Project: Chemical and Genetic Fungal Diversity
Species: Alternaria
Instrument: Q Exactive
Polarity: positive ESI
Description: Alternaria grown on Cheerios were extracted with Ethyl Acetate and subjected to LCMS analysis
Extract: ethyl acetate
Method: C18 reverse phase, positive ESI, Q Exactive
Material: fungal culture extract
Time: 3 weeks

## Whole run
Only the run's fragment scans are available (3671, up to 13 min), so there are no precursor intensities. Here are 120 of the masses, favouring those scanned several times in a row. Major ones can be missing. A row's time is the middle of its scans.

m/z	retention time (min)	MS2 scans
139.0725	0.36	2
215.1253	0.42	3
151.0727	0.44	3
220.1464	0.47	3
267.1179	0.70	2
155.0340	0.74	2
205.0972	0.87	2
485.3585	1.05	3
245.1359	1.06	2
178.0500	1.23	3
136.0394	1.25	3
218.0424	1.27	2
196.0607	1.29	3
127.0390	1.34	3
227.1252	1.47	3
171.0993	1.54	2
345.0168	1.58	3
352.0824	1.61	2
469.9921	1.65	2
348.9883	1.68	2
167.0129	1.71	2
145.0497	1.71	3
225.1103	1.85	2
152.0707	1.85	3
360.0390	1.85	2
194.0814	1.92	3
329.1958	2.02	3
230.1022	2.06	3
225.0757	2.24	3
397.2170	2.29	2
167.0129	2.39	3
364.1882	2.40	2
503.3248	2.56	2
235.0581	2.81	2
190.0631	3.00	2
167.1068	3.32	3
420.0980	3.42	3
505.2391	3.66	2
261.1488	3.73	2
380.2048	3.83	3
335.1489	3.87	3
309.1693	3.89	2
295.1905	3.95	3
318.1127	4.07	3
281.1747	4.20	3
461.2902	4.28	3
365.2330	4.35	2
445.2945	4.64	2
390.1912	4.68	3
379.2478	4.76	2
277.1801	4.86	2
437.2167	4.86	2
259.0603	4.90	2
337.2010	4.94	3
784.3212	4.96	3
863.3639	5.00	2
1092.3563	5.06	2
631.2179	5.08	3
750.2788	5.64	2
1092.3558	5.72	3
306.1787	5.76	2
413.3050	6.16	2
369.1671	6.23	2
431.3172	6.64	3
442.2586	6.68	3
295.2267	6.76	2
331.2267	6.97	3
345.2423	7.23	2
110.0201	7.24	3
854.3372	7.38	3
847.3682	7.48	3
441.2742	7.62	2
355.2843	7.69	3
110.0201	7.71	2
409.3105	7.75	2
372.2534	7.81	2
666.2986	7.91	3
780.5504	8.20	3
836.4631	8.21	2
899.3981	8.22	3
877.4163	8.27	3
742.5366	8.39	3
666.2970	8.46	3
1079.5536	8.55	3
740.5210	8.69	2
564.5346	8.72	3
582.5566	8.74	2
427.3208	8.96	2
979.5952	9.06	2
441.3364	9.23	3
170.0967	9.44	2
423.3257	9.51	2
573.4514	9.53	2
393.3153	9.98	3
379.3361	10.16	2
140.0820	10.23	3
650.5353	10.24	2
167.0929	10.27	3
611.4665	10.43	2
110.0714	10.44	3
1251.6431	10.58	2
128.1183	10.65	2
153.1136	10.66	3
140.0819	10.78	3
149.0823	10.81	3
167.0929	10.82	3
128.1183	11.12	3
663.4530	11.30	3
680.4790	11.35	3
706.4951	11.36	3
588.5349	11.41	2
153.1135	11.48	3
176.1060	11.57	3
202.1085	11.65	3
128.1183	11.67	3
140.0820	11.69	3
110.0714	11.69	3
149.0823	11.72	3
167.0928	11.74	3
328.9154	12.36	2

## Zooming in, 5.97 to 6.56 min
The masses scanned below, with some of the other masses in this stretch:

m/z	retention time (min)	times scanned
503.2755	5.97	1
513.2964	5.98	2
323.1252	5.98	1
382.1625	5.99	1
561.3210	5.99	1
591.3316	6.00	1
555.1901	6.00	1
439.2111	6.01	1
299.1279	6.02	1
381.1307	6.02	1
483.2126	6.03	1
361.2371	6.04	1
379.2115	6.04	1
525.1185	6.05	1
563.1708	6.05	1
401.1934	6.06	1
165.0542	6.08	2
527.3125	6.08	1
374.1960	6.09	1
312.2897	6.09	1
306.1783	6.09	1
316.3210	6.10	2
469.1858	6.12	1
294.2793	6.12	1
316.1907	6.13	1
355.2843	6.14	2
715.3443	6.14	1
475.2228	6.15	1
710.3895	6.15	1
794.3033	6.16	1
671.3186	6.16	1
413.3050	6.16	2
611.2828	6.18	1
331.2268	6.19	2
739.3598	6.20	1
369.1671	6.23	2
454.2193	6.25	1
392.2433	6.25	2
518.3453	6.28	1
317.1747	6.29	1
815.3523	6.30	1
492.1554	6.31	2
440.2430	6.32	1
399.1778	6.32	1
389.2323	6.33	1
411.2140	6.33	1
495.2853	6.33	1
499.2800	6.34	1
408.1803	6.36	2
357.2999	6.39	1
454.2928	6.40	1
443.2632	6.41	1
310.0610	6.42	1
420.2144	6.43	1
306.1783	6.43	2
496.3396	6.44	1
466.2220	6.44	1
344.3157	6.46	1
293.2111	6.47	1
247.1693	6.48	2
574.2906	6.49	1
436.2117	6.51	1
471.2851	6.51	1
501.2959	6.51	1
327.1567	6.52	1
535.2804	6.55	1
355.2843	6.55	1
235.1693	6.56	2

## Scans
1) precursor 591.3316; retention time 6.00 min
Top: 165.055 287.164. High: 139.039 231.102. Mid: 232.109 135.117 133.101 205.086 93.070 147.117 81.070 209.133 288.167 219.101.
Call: By mass alone: 147.117 C11H15+, 139.039 C7H7O3+, 135.117 C10H15+, 133.101 C10H13+, 93.070 C7H9+. Formula candidates: C36H47O7+, score 0.90. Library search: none.

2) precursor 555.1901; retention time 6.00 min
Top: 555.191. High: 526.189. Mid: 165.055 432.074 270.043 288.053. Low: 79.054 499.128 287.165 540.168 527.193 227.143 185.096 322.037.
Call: Neutral losses: C4H8 to 499.128. By mass alone: 79.054 C6H7+. Formula: undetermined. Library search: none.

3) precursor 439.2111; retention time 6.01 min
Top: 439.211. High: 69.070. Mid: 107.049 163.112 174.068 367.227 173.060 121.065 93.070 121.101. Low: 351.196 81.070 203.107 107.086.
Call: Assigned ions: 107.049 C7H7O+, 69.070 C5H9+. Likely formula C26H30O6 ([M+H]+, ion C26H31O6+). Estimated probability 0.92.
Ranked candidates for C26H30O6 [M+H]+: CCC(C)C=CC=CC=CC(=O)C=C(O)C1=C2CC3=C(COC(C)C3)C(=O)C2(C)OC1=O (in silico), p=10%; something else, p=90%

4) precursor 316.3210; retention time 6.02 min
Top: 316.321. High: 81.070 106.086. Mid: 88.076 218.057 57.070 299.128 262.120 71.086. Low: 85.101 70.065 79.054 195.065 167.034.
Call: Assigned ions: 106.086 C4H12NO2+, 88.076 C4H10NO+, 81.070 C6H9+, 57.070 C4H9+. Tentative composition C19H42NO2+. Estimated probability 0.87.

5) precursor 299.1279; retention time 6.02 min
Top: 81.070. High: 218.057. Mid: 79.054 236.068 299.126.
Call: Likely formula C18H18O4 ([M+H]+, ion C18H19O4+). Estimated probability 0.76.

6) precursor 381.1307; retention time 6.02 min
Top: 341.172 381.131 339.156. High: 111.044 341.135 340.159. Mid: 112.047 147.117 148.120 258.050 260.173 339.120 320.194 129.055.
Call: Tentative composition C20H22NaO6+. Much of the strong signal is not assigned to this ion.

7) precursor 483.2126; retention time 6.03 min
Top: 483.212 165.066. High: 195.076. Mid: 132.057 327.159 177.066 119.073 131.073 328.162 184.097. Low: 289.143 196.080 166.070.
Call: Tentative composition C26H31N2O7+. Estimated probability 0.51.

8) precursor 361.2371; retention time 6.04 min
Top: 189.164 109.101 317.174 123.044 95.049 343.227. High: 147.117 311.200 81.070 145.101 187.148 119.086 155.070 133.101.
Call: The ion is C22H33O4+. Estimated probability 1.00. Likely class: Prenol lipids.

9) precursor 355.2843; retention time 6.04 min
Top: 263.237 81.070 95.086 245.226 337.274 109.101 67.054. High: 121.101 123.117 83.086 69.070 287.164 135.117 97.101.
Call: Neutral losses: H2O to 337.274. Assigned ions: 263.237 C18H31O+, 95.086 C7H11+, 81.070 C6H9+. Likely formula C21H38O4 ([M+H]+, ion C21H39O4+). Estimated probability 0.97.

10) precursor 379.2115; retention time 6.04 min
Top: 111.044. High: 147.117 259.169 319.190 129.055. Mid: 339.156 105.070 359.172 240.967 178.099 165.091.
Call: Neutral losses: C2H4O2 to 319.190. Likely formula C21H30O6 ([M+H]+, ion C21H31O6+). Estimated probability 0.82.

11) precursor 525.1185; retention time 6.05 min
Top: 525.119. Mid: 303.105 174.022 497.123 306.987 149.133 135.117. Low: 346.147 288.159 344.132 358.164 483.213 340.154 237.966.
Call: Neutral losses: CO to 497.123. By mass alone: 149.133 C11H17+, 135.117 C10H15+. Formula candidates: C22H25N2O11S+, score 0.23. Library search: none.

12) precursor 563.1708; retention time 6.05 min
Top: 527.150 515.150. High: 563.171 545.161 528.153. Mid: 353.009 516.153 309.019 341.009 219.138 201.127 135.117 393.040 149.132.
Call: Neutral losses: H2O to 545.161, 2 H2O to 527.150. By mass alone: 149.132 C11H17+, 135.117 C10H15+. Formula candidates: C34H27O8+, score 0.83. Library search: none.

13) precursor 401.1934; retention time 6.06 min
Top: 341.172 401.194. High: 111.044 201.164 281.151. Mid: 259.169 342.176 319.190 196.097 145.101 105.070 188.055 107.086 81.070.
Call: Comes out with scan 10, and together they fit one molecule, C21H30O6, as [M+H]+ there and [M+Na]+ here. So this ion is probably C21H30NaO6+.

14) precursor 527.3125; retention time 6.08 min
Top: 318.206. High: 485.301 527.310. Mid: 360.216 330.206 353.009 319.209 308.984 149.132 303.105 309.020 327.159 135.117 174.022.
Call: Neutral losses: C2H2O to 485.301. By mass alone: 149.132 C11H17+, 135.117 C10H15+. Formula candidates: C30H43N2O6+, score 0.35. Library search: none.

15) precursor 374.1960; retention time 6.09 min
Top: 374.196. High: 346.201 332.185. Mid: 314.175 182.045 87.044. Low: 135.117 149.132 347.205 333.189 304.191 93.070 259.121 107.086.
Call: Likely formula C21H27NO5 ([M+H]+, ion C21H28NO5+). Estimated probability 0.95.
Ranked candidates for C21H27NO5 [M+H]+: CC(=O)OCCNc1cc(C2C(C)C=CC3CCCCC32)oc(=O)c1C=O (in silico), p=13%; something else, p=87%

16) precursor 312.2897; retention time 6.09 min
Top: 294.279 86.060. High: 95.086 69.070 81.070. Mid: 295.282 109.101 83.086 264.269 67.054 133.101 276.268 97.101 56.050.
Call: Fragments: 294.279 C19H36NO+, 109.101 C8H13+, 95.086 C7H11+, 86.060 C4H8NO+, 81.070 C6H9+, 69.070 C5H9+. The ion is C19H38NO2+. Estimated probability 1.00.

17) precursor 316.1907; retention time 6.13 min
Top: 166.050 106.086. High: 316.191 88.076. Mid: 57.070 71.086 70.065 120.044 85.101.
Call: Tentative composition C19H26NO3+. Estimated probability 0.61.

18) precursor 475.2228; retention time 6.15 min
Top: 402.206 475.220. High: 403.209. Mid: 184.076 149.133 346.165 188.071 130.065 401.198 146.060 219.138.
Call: Likely formula C28H30N2O5 ([M+H]+, ion C28H31N2O5+). Estimated probability 0.96.

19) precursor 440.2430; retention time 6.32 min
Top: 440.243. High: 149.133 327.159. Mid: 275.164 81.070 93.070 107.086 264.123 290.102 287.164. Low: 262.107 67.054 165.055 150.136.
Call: Tentative composition C26H34NO5+. Estimated probability 0.65.

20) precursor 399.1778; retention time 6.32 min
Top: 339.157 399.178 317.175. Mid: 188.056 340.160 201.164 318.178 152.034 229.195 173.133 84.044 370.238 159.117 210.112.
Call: Likely formula C21H28O6 ([M+Na]+, ion C21H28NaO6+). Estimated probability 0.94.

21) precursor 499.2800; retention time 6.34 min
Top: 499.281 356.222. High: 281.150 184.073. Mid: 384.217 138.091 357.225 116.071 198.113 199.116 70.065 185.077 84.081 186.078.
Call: Fragment formulas: 384.217 C23H30NO4+, 356.222 C22H30NO3+, 281.150 C14H21N2O4+. Likely formula C28H38N2O6 ([M+H]+, ion C28H39N2O6+). Estimated probability 0.94. Likely class: Carboxylic acids and derivatives.

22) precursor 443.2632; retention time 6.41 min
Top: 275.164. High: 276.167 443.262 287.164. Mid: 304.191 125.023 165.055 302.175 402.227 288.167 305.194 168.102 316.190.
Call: Tentative composition C23H39O8+. This scan alone may not settle the call. Much of the strong signal is not assigned to this ion.

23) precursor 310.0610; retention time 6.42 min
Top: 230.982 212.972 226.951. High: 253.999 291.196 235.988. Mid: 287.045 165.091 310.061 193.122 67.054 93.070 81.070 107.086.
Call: Likely inorganic or metal-containing ion. Estimated probability 0.80.

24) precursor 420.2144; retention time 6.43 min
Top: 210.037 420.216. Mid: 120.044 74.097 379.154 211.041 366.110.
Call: Tentative composition C24H31NNaO4+. Possibly formed in the source. Much of the strong signal is not assigned to this ion.

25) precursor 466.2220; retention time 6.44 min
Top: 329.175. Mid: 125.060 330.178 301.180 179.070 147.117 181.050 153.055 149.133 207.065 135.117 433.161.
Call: Assigned product ions: 329.175 C20H25O4+, 301.180 C19H25O3+, 181.050 C9H9O4+, 179.070 C10H11O3+, 147.117 C11H15+, 125.060 C7H9O2+. Tentative composition C27H32NO6+. Estimated probability 0.84.

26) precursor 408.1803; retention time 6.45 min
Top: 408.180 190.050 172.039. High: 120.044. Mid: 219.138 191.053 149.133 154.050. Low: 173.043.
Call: Peaks explained: 190.050 C10H8NO3+, 172.039 C10H6NO2+, 120.044 C7H6NO+. Tentative composition C24H26NO5+. Estimated probability 0.76.

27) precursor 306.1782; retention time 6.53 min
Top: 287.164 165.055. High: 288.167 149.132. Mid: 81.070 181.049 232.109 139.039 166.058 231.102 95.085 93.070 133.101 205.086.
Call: By mass alone: 149.132 C11H17+, 139.039 C7H7O3+, 95.085 C7H11+, 93.070 C7H9+, 81.070 C6H9+. Formula: undetermined. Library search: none.

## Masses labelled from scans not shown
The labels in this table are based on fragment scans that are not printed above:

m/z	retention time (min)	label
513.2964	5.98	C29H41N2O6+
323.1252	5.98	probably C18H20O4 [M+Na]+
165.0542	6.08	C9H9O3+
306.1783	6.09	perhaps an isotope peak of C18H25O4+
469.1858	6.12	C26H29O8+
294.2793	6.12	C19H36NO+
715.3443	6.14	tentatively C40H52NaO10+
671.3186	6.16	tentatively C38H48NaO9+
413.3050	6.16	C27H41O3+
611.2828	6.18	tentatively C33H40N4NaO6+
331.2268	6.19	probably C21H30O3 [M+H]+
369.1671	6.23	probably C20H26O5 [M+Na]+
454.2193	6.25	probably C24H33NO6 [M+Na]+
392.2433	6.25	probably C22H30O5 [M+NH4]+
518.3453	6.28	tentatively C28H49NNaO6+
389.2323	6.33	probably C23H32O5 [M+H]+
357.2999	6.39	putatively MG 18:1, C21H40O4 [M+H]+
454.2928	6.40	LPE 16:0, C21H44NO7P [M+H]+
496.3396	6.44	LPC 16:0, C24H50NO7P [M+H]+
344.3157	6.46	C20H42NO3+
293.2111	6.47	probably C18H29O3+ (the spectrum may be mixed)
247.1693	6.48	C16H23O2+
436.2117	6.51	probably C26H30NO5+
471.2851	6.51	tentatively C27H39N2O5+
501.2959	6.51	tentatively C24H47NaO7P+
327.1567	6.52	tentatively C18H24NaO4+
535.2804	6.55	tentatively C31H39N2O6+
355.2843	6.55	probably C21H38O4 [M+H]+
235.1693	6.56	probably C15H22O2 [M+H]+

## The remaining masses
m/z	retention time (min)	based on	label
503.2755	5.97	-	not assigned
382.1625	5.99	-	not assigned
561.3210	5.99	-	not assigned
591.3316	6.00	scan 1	not assigned
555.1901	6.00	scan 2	not assigned
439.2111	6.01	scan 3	probably C26H30O6 [M+H]+
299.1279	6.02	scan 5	probably C18H18O4 [M+H]+
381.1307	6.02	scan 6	tentatively C20H22NaO6+ (the spectrum may be mixed)
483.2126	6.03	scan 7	tentatively C26H31N2O7+
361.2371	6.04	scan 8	C22H33O4+
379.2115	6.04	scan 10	probably C21H30O6 [M+H]+
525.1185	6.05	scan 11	not assigned
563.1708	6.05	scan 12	not assigned
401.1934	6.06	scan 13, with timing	probably [M+Na]+ of the molecule that gives 379.2115 (C21H30O6)
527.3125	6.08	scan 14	not assigned
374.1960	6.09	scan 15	probably C21H27NO5 [M+H]+
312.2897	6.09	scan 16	C19H38NO2+
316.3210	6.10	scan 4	tentatively C19H42NO2+
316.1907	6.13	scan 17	tentatively C19H26NO3+
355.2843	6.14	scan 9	probably C21H38O4 [M+H]+
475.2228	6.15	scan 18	probably C28H30N2O5 [M+H]+
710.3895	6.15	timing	probably [2M+NH4]+ of the molecule that gives 369.1671 (C20H26O5)
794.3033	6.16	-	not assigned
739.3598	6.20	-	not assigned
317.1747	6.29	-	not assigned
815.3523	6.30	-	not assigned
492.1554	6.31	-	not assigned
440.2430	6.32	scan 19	tentatively C26H34NO5+
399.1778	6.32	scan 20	probably C21H28O6 [M+Na]+
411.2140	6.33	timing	probably [M+Na]+ of the molecule that gives 389.2323 (C23H32O5)
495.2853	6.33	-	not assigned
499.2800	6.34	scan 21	probably C28H38N2O6 [M+H]+
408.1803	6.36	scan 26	tentatively C24H26NO5+
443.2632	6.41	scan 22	tentatively C23H39O8+ (the spectrum may be mixed)
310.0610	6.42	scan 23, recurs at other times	probably an inorganic or metal-containing ion (perhaps background, or a peak's tail)
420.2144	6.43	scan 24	tentatively C24H31NNaO4+ (the spectrum may be mixed)
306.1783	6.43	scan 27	not assigned
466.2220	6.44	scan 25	tentatively C27H32NO6+
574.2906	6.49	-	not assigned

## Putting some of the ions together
- At 6.04 min, 2 masses probably come from one molecule, C21H30O6: 379.2115 [M+H]+ and 401.1934 [M+Na]+.
- At 6.23 min, 2 masses probably come from one molecule, C20H26O5: 369.1671 [M+Na]+ and 710.3895 [2M+NH4]+.
- At 6.33 min, 2 masses probably come from one molecule, C23H32O5: 389.2323 [M+H]+ and 411.2140 [M+Na]+.